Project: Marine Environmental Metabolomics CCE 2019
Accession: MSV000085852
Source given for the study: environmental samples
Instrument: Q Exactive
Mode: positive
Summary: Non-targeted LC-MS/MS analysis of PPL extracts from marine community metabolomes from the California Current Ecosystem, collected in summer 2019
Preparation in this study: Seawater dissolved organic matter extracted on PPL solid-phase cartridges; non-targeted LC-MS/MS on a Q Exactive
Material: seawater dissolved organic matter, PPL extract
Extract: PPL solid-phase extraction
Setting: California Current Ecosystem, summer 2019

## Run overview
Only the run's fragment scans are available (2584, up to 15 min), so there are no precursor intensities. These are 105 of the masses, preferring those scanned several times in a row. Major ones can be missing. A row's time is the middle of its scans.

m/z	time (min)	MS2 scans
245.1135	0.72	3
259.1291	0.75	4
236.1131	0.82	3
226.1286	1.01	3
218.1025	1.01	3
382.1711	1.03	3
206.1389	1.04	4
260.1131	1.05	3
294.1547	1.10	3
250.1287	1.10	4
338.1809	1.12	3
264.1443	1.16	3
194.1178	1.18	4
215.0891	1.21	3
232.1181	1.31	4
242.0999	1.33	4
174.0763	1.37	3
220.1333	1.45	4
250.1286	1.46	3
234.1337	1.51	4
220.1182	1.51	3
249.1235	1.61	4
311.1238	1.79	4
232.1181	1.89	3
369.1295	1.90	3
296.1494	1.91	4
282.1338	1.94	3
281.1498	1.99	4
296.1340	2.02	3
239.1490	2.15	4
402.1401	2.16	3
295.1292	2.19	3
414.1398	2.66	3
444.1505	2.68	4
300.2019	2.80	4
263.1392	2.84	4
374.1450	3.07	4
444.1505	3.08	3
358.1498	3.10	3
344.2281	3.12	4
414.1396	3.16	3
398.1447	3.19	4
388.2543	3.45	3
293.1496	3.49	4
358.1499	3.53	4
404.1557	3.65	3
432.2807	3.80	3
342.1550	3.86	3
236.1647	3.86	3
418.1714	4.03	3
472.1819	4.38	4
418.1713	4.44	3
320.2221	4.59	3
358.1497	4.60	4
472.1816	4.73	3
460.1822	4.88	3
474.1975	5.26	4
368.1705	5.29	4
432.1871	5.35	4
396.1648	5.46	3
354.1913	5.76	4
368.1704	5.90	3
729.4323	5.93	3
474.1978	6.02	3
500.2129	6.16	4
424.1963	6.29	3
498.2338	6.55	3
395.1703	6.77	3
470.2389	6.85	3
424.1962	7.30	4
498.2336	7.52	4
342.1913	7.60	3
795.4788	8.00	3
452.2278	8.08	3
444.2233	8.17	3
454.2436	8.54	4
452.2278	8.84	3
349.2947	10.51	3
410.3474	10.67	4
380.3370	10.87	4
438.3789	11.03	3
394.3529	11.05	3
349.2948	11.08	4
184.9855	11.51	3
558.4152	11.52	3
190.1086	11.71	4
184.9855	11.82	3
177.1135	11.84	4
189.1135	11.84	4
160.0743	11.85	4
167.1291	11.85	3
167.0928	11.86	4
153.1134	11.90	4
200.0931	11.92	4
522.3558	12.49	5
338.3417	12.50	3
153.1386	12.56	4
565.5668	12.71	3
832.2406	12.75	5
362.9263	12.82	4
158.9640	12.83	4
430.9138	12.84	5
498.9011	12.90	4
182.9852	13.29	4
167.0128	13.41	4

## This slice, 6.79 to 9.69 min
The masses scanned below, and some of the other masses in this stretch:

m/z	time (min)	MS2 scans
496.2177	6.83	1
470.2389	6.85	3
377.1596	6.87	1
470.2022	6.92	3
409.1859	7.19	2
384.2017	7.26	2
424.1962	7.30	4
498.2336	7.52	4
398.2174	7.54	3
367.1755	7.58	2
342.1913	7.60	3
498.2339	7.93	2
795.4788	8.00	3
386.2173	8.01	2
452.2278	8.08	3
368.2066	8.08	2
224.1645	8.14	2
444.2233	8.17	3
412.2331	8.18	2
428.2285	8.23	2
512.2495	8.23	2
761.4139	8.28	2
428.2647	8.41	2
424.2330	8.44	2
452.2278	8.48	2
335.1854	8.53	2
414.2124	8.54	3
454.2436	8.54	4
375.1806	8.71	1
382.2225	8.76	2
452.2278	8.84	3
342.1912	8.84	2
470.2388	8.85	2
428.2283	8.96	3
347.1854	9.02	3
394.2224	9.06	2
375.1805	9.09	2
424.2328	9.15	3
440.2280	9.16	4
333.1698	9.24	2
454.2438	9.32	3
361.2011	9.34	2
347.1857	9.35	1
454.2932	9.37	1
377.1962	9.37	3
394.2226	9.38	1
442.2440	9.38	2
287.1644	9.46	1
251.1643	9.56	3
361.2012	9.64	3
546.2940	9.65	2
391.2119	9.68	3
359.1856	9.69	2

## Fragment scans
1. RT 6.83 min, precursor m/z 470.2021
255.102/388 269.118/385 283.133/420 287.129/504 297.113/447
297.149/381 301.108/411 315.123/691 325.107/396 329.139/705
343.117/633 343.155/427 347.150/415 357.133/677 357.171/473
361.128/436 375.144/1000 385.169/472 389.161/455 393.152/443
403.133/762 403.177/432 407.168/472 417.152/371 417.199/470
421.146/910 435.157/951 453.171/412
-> The ion is C22H32NO10+.

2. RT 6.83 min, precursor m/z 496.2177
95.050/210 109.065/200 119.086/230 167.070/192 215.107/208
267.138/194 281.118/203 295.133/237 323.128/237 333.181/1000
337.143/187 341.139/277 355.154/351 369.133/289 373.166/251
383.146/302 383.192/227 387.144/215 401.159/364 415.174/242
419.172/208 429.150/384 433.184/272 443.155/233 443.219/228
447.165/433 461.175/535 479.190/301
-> Likely formula C24H30O10 ([M+NH4]+, ion C24H34NO10+). This scan alone may not settle the call.
Peak formulas, by exact mass: 95.050 = C6H7O+ | 109.065 = C7H9O+ | 119.086 = C9H11+ | 167.070 = C9H11O3+ | 215.107 = C14H15O2+ | 267.138 = C18H19O2+ | 337.143 = C21H21O4+ | 355.154 = C21H23O5+ | 373.166 = C21H25O6+ | 387.144 = C21H23O7+ | 419.172 = C22H27O8+ (C2H7NO2 lost) | 447.165 = C23H27O9+

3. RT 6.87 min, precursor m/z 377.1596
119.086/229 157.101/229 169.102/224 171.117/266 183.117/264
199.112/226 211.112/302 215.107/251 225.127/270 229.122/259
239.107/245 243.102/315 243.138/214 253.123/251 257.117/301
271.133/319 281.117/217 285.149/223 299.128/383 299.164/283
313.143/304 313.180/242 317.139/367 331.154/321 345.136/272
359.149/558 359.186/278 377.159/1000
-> The ion is C20H25O7+. This scan alone may not settle the call.
Peak formulas, by exact mass: 119.086 = C9H11+ | 157.101 = C12H13+ | 169.102 = C13H13+ | 171.117 = C13H15+ | 183.117 = C14H15+ | 199.112 = C14H15O+ | 211.112 = C15H15O+ | 215.107 = C14H15O2+ | 225.127 = C16H17O+ | 229.122 = C15H17O2+ | 239.107 = C16H15O2+ | 243.102 = C15H15O3+ | 243.138 = C16H19O2+ | 253.123 = C17H17O2+ | 257.117 = C16H17O3+ | 271.133 = C17H19O3+ | 281.117 = C18H17O3+ | 285.149 = C18H21O3+ (C2H4O4 lost) | 299.128 = C18H19O4+ (C2H6O3 lost) | 299.164 = C19H23O3+ (CH2O4 lost) | 313.143 = C19H21O4+ (CH2O2 + H2O lost) | 317.139 = C18H21O5+ (C2H4O2 lost) | 331.154 = C19H23O5+ (CH2O2 lost) | 345.136 = C19H21O6+ (CH4O lost) | 359.149 = C20H23O6+ (H2O lost) | 377.159 = C20H25O7+ (precursor)

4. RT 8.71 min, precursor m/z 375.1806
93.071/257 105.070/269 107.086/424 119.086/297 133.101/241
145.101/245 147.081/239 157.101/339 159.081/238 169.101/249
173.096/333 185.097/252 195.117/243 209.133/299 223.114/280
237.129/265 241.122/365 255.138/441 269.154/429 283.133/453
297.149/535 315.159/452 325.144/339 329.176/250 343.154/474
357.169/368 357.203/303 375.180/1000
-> The ion is C21H27O6+.
Peak formulas, by exact mass: 93.071 = C7H9+ | 105.070 = C8H9+ | 107.086 = C8H11+ | 119.086 = C9H11+ | 133.101 = C10H13+ | 145.101 = C11H13+ | 147.081 = C10H11O+ | 157.101 = C12H13+ | 159.081 = C11H11O+ | 169.101 = C13H13+ | 173.096 = C12H13O+ | 185.097 = C13H13O+ | 195.117 = C15H15+ | 209.133 = C16H17+ | 237.129 = C17H17O+ | 241.122 = C16H17O2+ | 269.154 = C18H21O2+ | 283.133 = C18H19O3+ (C3H8O3 lost) | 297.149 = C19H21O3+ (C2H6O3 lost) | 315.159 = C19H23O4+ (C2H4O2 lost) | 325.144 = C20H21O4+ | 329.176 = C20H25O4+ (CH2O2 lost) | 343.154 = C20H23O5+ (CH4O lost) | 375.180 = C21H27O6+ (precursor)

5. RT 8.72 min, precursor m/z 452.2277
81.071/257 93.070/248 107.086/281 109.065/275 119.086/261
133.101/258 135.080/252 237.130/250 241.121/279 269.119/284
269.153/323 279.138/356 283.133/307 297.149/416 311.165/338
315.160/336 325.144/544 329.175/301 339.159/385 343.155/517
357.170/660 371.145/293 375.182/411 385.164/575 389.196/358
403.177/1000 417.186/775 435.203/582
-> The ion is C23H34NO8+.
Peak formulas, by exact mass: 81.071 = C6H9+ | 93.070 = C7H9+ | 107.086 = C8H11+ | 109.065 = C7H9O+ | 119.086 = C9H11+ | 133.101 = C10H13+ | 135.080 = C9H11O+ | 311.165 = C20H23O3+ | 315.160 = C19H23O4+ | 325.144 = C20H21O4+ | 329.175 = C20H25O4+ | 339.159 = C21H23O4+ | 343.155 = C20H23O5+ | 357.170 = C21H25O5+ | 375.182 = C21H27O6+ (C2H7NO2 lost) | 389.196 = C22H29O6+ (CH5NO2 lost) | 403.177 = C22H27O7+ | 435.203 = C23H31O8+ (NH3 lost)

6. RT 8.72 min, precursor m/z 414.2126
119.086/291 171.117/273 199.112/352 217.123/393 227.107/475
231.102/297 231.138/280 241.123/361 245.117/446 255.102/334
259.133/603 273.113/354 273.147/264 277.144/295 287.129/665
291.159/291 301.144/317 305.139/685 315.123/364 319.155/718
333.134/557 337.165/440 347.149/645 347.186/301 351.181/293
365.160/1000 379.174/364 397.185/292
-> Likely formula C20H28O8 ([M+NH4]+, ion C20H32NO8+).
Peak formulas, by exact mass: 119.086 = C9H11+ | 171.117 = C13H15+ | 199.112 = C14H15O+ | 217.123 = C14H17O2+ | 227.107 = C15H15O2+ | 277.144 = C16H21O4+ | 287.129 = C17H19O4+ | 291.159 = C17H23O4+ | 301.144 = C18H21O4+ | 305.139 = C17H21O5+ | 315.123 = C18H19O5+ | 319.155 = C18H23O5+ | 333.134 = C18H21O6+ | 337.165 = C18H25O6+ (C2H7NO2 lost) | 347.149 = C19H23O6+ | 351.181 = C19H27O6+ (CH5NO2 lost) | 365.160 = C19H25O7+

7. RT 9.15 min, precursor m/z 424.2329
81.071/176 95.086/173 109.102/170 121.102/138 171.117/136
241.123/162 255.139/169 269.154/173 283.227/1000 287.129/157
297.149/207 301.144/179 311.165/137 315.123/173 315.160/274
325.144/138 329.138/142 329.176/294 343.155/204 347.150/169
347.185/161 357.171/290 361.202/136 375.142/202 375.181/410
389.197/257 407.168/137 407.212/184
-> Likely formula C22H30O7 ([M+NH4]+, ion C22H34NO7+).
Peak formulas, by exact mass: 81.071 = C6H9+ | 95.086 = C7H11+ | 109.102 = C8H13+ | 121.102 = C9H13+ | 171.117 = C13H15+ | 283.227 = C17H31O3+ | 297.149 = C19H21O3+ | 311.165 = C20H23O3+ | 315.160 = C19H23O4+ | 325.144 = C20H21O4+ | 329.176 = C20H25O4+ | 343.155 = C20H23O5+ | 347.150 = C19H23O6+ | 357.171 = C21H25O5+ | 361.202 = C21H29O5+ (CH5NO2 lost) | 375.181 = C21H27O6+ | 389.197 = C22H29O6+ (H2O + NH3 lost)

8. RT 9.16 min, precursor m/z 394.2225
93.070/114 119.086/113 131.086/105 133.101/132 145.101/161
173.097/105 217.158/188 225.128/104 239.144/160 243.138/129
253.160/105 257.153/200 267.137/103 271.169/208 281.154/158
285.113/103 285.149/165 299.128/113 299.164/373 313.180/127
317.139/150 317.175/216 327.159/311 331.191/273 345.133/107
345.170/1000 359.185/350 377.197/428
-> Likely formula C21H28O6 ([M+NH4]+, ion C21H32NO6+).
Peak formulas, by exact mass: 93.070 = C7H9+ | 119.086 = C9H11+ | 131.086 = C10H11+ | 133.101 = C10H13+ | 145.101 = C11H13+ | 173.097 = C12H13O+ | 243.138 = C16H19O2+ | 253.160 = C18H21O+ | 271.169 = C18H23O2+ | 281.154 = C19H21O2+ | 285.149 = C18H21O3+ | 299.164 = C19H23O3+ | 313.180 = C20H25O3+ | 317.139 = C18H21O5+ | 317.175 = C19H25O4+ (C2H7NO2 lost) | 327.159 = C20H23O4+ | 331.191 = C20H27O4+ (CH5NO2 lost) | 345.170 = C20H25O5+ | 377.197 = C21H29O6+ (NH3 lost)

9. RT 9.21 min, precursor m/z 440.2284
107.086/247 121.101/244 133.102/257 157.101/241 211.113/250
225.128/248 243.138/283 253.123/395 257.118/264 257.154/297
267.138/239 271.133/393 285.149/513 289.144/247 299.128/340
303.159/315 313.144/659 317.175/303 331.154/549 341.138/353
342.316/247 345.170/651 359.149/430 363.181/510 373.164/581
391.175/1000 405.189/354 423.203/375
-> Likely formula C22H30O8 ([M+NH4]+, ion C22H34NO8+).
Peak formulas, by exact mass: 107.086 = C8H11+ | 121.101 = C9H13+ | 133.102 = C10H13+ | 157.101 = C12H13+ | 211.113 = C15H15O+ | 225.128 = C16H17O+ | 243.138 = C16H19O2+ | 257.154 = C17H21O2+ | 289.144 = C17H21O4+ | 313.144 = C19H21O4+ | 317.175 = C19H25O4+ | 331.154 = C19H23O5+ | 341.138 = C20H21O5+ | 345.170 = C20H25O5+ | 359.149 = C20H23O6+ | 363.181 = C20H27O6+ (C2H7NO2 lost) | 391.175 = C21H27O7+ | 423.203 = C22H31O8+ (NH3 lost)

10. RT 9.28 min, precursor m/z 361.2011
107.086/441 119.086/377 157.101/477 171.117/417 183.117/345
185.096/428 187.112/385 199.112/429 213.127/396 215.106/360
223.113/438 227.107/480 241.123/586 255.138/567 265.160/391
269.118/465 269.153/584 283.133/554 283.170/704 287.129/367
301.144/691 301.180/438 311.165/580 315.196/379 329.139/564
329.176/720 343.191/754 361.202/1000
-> The ion is C21H29O5+.
Peak formulas, by exact mass: 107.086 = C8H11+ | 119.086 = C9H11+ | 157.101 = C12H13+ | 171.117 = C13H15+ | 183.117 = C14H15+ | 185.096 = C13H13O+ | 187.112 = C13H15O+ | 199.112 = C14H15O+ | 227.107 = C15H15O2+ | 241.123 = C16H17O2+ | 255.138 = C17H19O2+ | 265.160 = C19H21O+ | 283.133 = C18H19O3+ | 283.170 = C19H23O2+ (C2H6O3 lost) | 287.129 = C17H19O4+ (C4H10O lost) | 301.144 = C18H21O4+ (C3H8O lost) | 301.180 = C19H25O3+ (C2H4O2 lost) | 311.165 = C20H23O3+ | 315.196 = C20H27O3+ (CH2O2 lost) | 329.176 = C20H25O4+ (CH4O lost) | 343.191 = C21H27O4+ (H2O lost) | 361.202 = C21H29O5+ (precursor)

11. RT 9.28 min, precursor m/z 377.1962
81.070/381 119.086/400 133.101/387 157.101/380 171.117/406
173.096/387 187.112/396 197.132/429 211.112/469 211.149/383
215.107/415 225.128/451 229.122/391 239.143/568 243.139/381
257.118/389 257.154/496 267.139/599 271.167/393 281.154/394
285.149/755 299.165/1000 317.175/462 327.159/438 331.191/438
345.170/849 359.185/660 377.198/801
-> The ion is C21H29O6+. Likely class: Prenol lipids.
Peak formulas, by exact mass: 81.070 = C6H9+ | 119.086 = C9H11+ | 133.101 = C10H13+ | 157.101 = C12H13+ | 171.117 = C13H15+ | 173.096 = C12H13O+ | 187.112 = C13H15O+ | 211.112 = C15H15O+ | 211.149 = C16H19+ | 215.107 = C14H15O2+ | 225.128 = C16H17O+ | 229.122 = C15H17O2+ | 239.143 = C17H19O+ | 243.139 = C16H19O2+ | 257.118 = C16H17O3+ | 257.154 = C17H21O2+ | 267.139 = C18H19O2+ | 281.154 = C19H21O2+ | 285.149 = C18H21O3+ (C3H8O3 lost) | 299.165 = C19H23O3+ (C2H6O3 lost) | 317.175 = C19H25O4+ (C2H4O2 lost) | 327.159 = C20H23O4+ | 331.191 = C20H27O4+ (CH2O2 lost) | 345.170 = C20H25O5+ (CH4O lost) | 359.185 = C21H27O5+ (H2O lost) | 377.198 = C21H29O6+ (precursor)

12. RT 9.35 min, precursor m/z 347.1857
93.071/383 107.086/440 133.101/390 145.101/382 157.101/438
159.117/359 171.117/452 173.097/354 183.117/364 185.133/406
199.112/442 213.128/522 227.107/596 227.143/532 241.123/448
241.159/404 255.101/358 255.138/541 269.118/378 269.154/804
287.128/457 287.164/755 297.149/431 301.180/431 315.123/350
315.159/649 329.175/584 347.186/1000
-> The ion is C20H27O5+.
Peak formulas, by exact mass: 93.071 = C7H9+ | 107.086 = C8H11+ | 133.101 = C10H13+ | 145.101 = C11H13+ | 157.101 = C12H13+ | 159.117 = C12H15+ | 171.117 = C13H15+ | 173.097 = C12H13O+ | 183.117 = C14H15+ | 185.133 = C14H17+ | 199.112 = C14H15O+ | 213.128 = C15H17O+ | 227.107 = C15H15O2+ | 241.123 = C16H17O2+ | 241.159 = C17H21O+ | 255.138 = C17H19O2+ (C3H8O3 lost) | 269.118 = C17H17O3+ | 269.154 = C18H21O2+ (C2H6O3 lost) | 287.128 = C17H19O4+ (C3H8O lost) | 287.164 = C18H23O3+ (C2H4O2 lost) | 297.149 = C19H21O3+ | 301.180 = C19H25O3+ (CH2O2 lost) | 315.159 = C19H23O4+ (CH4O lost) | 329.175 = C20H25O4+ (H2O lost) | 347.186 = C20H27O5+ (precursor)

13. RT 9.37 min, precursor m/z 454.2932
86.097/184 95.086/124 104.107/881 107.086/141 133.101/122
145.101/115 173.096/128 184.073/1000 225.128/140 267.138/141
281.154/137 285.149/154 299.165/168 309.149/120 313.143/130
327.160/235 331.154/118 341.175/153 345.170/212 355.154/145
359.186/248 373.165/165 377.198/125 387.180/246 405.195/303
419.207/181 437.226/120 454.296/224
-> [M+H]+ of LPC 13:0, C21H44NO7P (rule-based lipid annotation). The spectrum gives chain length, not branching or attachment site.
Peak formulas, by exact mass: 86.097 = C5H12N+ | 95.086 = C7H11+ | 104.107 = C5H14NO+ | 107.086 = C8H11+ | 133.101 = C10H13+ | 145.101 = C11H13+ | 173.096 = C12H13O+ | 184.073 = C5H15NO4P+ | 225.128 = C16H17O+ | 313.143 = C12H26O7P+ | 454.296 = C21H45NO7P+ (precursor)

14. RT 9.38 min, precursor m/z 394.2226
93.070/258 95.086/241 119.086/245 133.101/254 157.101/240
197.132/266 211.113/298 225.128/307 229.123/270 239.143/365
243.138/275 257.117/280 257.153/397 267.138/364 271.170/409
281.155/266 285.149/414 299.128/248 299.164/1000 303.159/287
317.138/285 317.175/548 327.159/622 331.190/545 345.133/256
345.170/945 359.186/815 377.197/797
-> Likely formula C21H28O6 ([M+NH4]+, ion C21H32NO6+).
Peak formulas, by exact mass: 93.070 = C7H9+ | 95.086 = C7H11+ | 119.086 = C9H11+ | 133.101 = C10H13+ | 157.101 = C12H13+ | 197.132 = C15H17+ | 211.113 = C15H15O+ | 229.123 = C15H17O2+ | 243.138 = C16H19O2+ | 267.138 = C18H19O2+ | 271.170 = C18H23O2+ | 281.155 = C19H21O2+ | 285.149 = C18H21O3+ | 299.128 = C18H19O4+ | 299.164 = C19H23O3+ | 303.159 = C18H23O4+ (C3H9NO2 lost) | 317.138 = C18H21O5+ | 317.175 = C19H25O4+ (C2H7NO2 lost) | 327.159 = C20H23O4+ | 331.190 = C20H27O4+ (CH5NO2 lost) | 345.170 = C20H25O5+ | 359.186 = C21H27O5+ (H2O + NH3 lost) | 377.197 = C21H29O6+ (NH3 lost)

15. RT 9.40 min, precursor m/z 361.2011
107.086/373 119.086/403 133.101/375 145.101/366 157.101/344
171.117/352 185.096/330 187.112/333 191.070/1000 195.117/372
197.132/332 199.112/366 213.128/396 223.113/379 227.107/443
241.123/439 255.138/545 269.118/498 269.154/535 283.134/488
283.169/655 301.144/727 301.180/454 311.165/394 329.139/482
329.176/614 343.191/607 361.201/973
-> The ion is C21H29O5+.
Peak formulas, by exact mass: 107.086 = C8H11+ | 119.086 = C9H11+ | 133.101 = C10H13+ | 145.101 = C11H13+ | 157.101 = C12H13+ | 171.117 = C13H15+ | 187.112 = C13H15O+ | 191.070 = C11H11O3+ | 195.117 = C15H15+ | 199.112 = C14H15O+ | 213.128 = C15H17O+ | 227.107 = C15H15O2+ | 241.123 = C16H17O2+ | 255.138 = C17H19O2+ | 269.154 = C18H21O2+ (C3H8O3 lost) | 283.134 = C18H19O3+ | 283.169 = C19H23O2+ (C2H6O3 lost) | 301.144 = C18H21O4+ (C3H8O lost) | 301.180 = C19H25O3+ (C2H4O2 lost) | 311.165 = C20H23O3+ | 329.176 = C20H25O4+ (CH4O lost) | 343.191 = C21H27O4+ (H2O lost) | 361.201 = C21H29O5+ (precursor)

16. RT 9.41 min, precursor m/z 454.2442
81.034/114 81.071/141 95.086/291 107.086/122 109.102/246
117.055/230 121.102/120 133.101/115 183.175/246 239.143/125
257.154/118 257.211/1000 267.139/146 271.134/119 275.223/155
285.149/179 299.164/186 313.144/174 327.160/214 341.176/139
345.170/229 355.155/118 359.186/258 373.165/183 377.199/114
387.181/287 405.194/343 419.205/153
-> Likely formula C23H32O8 ([M+NH4]+, ion C23H36NO8+).
Peak formulas, by exact mass: 81.034 = C5H5O+ | 81.071 = C6H9+ | 95.086 = C7H11+ | 107.086 = C8H11+ | 109.102 = C8H13+ | 117.055 = C5H9O3+ | 121.102 = C9H13+ | 133.101 = C10H13+ | 183.175 = C12H23O+ | 239.143 = C17H19O+ | 257.154 = C17H21O2+ | 257.211 = C15H29O3+ | 275.223 = C15H31O4+ | 327.160 = C20H23O4+ | 341.176 = C21H25O4+ | 345.170 = C20H25O5+ | 355.155 = C21H23O5+ | 359.186 = C21H27O5+ | 373.165 = C21H25O6+ | 387.181 = C22H27O6+

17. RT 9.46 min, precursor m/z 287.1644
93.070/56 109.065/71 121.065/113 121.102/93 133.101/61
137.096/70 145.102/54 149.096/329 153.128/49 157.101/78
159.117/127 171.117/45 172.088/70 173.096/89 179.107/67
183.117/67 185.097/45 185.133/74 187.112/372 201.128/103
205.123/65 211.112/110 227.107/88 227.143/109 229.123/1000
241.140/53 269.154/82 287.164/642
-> The ion is C18H23O3+.
Peak formulas, by exact mass: 93.070 = C7H9+ | 109.065 = C7H9O+ | 121.065 = C8H9O+ | 121.102 = C9H13+ | 133.101 = C10H13+ | 137.096 = C9H13O+ | 145.102 = C11H13+ | 149.096 = C10H13O+ | 153.128 = C10H17O+ | 157.101 = C12H13+ | 159.117 = C12H15+ | 171.117 = C13H15+ | 173.096 = C12H13O+ | 179.107 = C11H15O2+ | 183.117 = C14H15+ | 185.097 = C13H13O+ | 185.133 = C14H17+ | 187.112 = C13H15O+ | 201.128 = C14H17O+ (C4H6O2 lost) | 205.123 = C13H17O2+ (C5H6O lost) | 211.112 = C15H15O+ (C3H8O2 lost) | 227.107 = C15H15O2+ (C3H8O lost) | 229.123 = C15H17O2+ (C3H6O lost) | 269.154 = C18H21O2+ (H2O lost) | 287.164 = C18H23O3+ (precursor)

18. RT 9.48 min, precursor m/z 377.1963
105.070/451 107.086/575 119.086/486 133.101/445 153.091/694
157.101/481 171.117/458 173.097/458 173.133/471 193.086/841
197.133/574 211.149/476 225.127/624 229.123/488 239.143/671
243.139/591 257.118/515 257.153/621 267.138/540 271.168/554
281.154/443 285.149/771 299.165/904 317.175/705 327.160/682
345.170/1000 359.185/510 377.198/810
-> Likely formula C21H28O6 ([M+H]+, ion C21H29O6+).
Peak formulas, by exact mass: 105.070 = C8H9+ | 107.086 = C8H11+ | 119.086 = C9H11+ | 133.101 = C10H13+ | 153.091 = C9H13O2+ | 157.101 = C12H13+ | 171.117 = C13H15+ | 173.097 = C12H13O+ | 173.133 = C13H17+ | 193.086 = C11H13O3+ | 197.133 = C15H17+ | 211.149 = C16H19+ | 225.127 = C16H17O+ | 229.123 = C15H17O2+ | 239.143 = C17H19O+ | 243.139 = C16H19O2+ | 257.118 = C16H17O3+ | 267.138 = C18H19O2+ | 281.154 = C19H21O2+ | 285.149 = C18H21O3+ (C3H8O3 lost) | 299.165 = C19H23O3+ (C2H6O3 lost) | 317.175 = C19H25O4+ (C2H4O2 lost) | 327.160 = C20H23O4+ | 345.170 = C20H25O5+ (CH4O lost) | 377.198 = C21H29O6+ (precursor)

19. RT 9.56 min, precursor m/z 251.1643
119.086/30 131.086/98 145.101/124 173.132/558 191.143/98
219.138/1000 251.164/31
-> Likely formula C15H22O3 ([M+H]+, ion C15H23O3+).
Ranked candidates for C15H22O3 [M+H]+: C=C1C2CCC(C)(C)C1CCC(=O)C2C(=O)OC: 0.06 | 3-(2-adamantyl)-2-(methoxymethyl)prop-2-enoic acid, COCC(=CC1C2CC3CC(C2)CC1C3)C(=O)O: 0.04 | other: 0.90
Peak formulas, by exact mass: 131.086 = C10H11+ | 145.101 = C11H13+ | 173.132 = C13H17+ (C2H6O3 lost) | 191.143 = C13H19O+ (C2H4O2 lost) | 219.138 = C14H19O2+ (CH4O lost) | 251.164 = C15H23O3+ (precursor)

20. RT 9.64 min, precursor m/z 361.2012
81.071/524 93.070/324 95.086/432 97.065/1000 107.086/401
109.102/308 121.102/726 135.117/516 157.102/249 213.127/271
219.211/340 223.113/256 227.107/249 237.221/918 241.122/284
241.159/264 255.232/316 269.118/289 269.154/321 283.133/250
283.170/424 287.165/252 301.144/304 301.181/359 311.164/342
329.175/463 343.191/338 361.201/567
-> The ion is C21H29O5+.
Peak formulas, by exact mass: 81.071 = C6H9+ | 93.070 = C7H9+ | 95.086 = C7H11+ | 97.065 = C6H9O+ | 107.086 = C8H11+ | 109.102 = C8H13+ | 121.102 = C9H13+ | 135.117 = C10H15+ | 157.102 = C12H13+ | 213.127 = C15H17O+ | 227.107 = C15H15O2+ | 241.159 = C17H21O+ | 269.154 = C18H21O2+ (C3H8O3 lost) | 283.133 = C18H19O3+ | 283.170 = C19H23O2+ (C2H6O3 lost) | 287.165 = C18H23O3+ (C3H6O2 lost) | 301.144 = C18H21O4+ (C3H8O lost) | 301.181 = C19H25O3+ (C2H4O2 lost) | 311.164 = C20H23O3+ | 329.175 = C20H25O4+ (CH4O lost) | 343.191 = C21H27O4+ (H2O lost) | 361.201 = C21H29O5+ (precursor)

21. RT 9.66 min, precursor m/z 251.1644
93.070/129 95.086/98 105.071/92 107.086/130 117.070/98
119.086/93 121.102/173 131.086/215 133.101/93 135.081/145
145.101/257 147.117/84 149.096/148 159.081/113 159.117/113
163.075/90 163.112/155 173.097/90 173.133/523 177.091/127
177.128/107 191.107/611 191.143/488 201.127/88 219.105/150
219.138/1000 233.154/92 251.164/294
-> Likely formula C15H22O3 ([M+H]+, ion C15H23O3+).
Peak formulas, by exact mass: 93.070 = C7H9+ | 95.086 = C7H11+ | 105.071 = C8H9+ | 107.086 = C8H11+ | 117.070 = C9H9+ | 119.086 = C9H11+ | 121.102 = C9H13+ | 131.086 = C10H11+ | 133.101 = C10H13+ | 135.081 = C9H11O+ | 145.101 = C11H13+ | 147.117 = C11H15+ | 149.096 = C10H13O+ | 159.117 = C12H15+ (C3H8O3 lost) | 163.075 = C10H11O2+ (C5H12O lost) | 163.112 = C11H15O+ (C4H8O2 lost) | 173.097 = C12H13O+ | 173.133 = C13H17+ (C2H6O3 lost) | 177.091 = C11H13O2+ (C4H10O lost) | 177.128 = C12H17O+ (C3H6O2 lost) | 191.107 = C12H15O2+ (C3H8O lost) | 191.143 = C13H19O+ (C2H4O2 lost) | 219.138 = C14H19O2+ (CH4O lost) | 233.154 = C15H21O2+ (H2O lost) | 251.164 = C15H23O3+ (precursor)

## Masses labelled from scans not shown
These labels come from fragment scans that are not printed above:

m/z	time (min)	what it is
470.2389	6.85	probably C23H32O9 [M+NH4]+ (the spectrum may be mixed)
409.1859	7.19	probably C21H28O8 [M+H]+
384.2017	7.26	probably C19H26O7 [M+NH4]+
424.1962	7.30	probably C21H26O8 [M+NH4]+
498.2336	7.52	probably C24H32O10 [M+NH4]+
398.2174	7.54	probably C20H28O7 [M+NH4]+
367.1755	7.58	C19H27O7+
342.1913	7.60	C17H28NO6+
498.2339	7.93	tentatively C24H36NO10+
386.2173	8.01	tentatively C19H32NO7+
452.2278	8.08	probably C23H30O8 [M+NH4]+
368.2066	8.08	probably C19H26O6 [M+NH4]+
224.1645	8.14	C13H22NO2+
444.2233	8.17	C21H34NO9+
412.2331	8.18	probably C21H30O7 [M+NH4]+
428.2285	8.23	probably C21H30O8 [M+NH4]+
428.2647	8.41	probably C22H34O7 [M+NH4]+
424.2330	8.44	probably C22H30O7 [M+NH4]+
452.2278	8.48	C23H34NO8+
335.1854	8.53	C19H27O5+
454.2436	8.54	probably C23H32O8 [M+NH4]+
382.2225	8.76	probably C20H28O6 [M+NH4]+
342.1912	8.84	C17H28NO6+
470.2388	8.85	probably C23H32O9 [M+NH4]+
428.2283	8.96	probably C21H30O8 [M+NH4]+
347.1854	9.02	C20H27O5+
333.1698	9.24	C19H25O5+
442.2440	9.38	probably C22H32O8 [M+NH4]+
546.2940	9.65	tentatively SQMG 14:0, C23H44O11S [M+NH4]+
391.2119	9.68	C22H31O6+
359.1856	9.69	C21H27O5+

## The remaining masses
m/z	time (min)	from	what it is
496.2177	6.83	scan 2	probably C24H30O10 [M+NH4]+
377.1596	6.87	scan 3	probably C20H25O7+
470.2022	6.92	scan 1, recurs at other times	probably C22H32NO10+ (perhaps background, or a peak's tail)
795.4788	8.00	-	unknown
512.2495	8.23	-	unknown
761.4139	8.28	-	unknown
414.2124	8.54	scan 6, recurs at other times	probably C20H28O8 [M+NH4]+ (perhaps background, or a peak's tail)
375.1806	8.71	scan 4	C21H27O6+
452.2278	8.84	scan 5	C23H34NO8+
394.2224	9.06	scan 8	probably C21H28O6 [M+NH4]+
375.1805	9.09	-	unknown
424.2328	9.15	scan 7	probably C22H30O7 [M+NH4]+
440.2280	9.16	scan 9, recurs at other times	probably C22H30O8 [M+NH4]+ (perhaps background, or a peak's tail)
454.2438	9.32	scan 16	probably C23H32O8 [M+NH4]+
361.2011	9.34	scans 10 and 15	C21H29O5+
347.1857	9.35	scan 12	C20H27O5+
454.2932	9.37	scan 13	LPC 13:0, C21H44NO7P [M+H]+
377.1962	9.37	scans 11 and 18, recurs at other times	probably C21H28O6 [M+H]+ (perhaps background, or a peak's tail)
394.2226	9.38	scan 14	probably C21H28O6 [M+NH4]+
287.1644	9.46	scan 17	C18H23O3+
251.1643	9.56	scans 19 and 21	probably C15H22O3 [M+H]+
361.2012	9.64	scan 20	C21H29O5+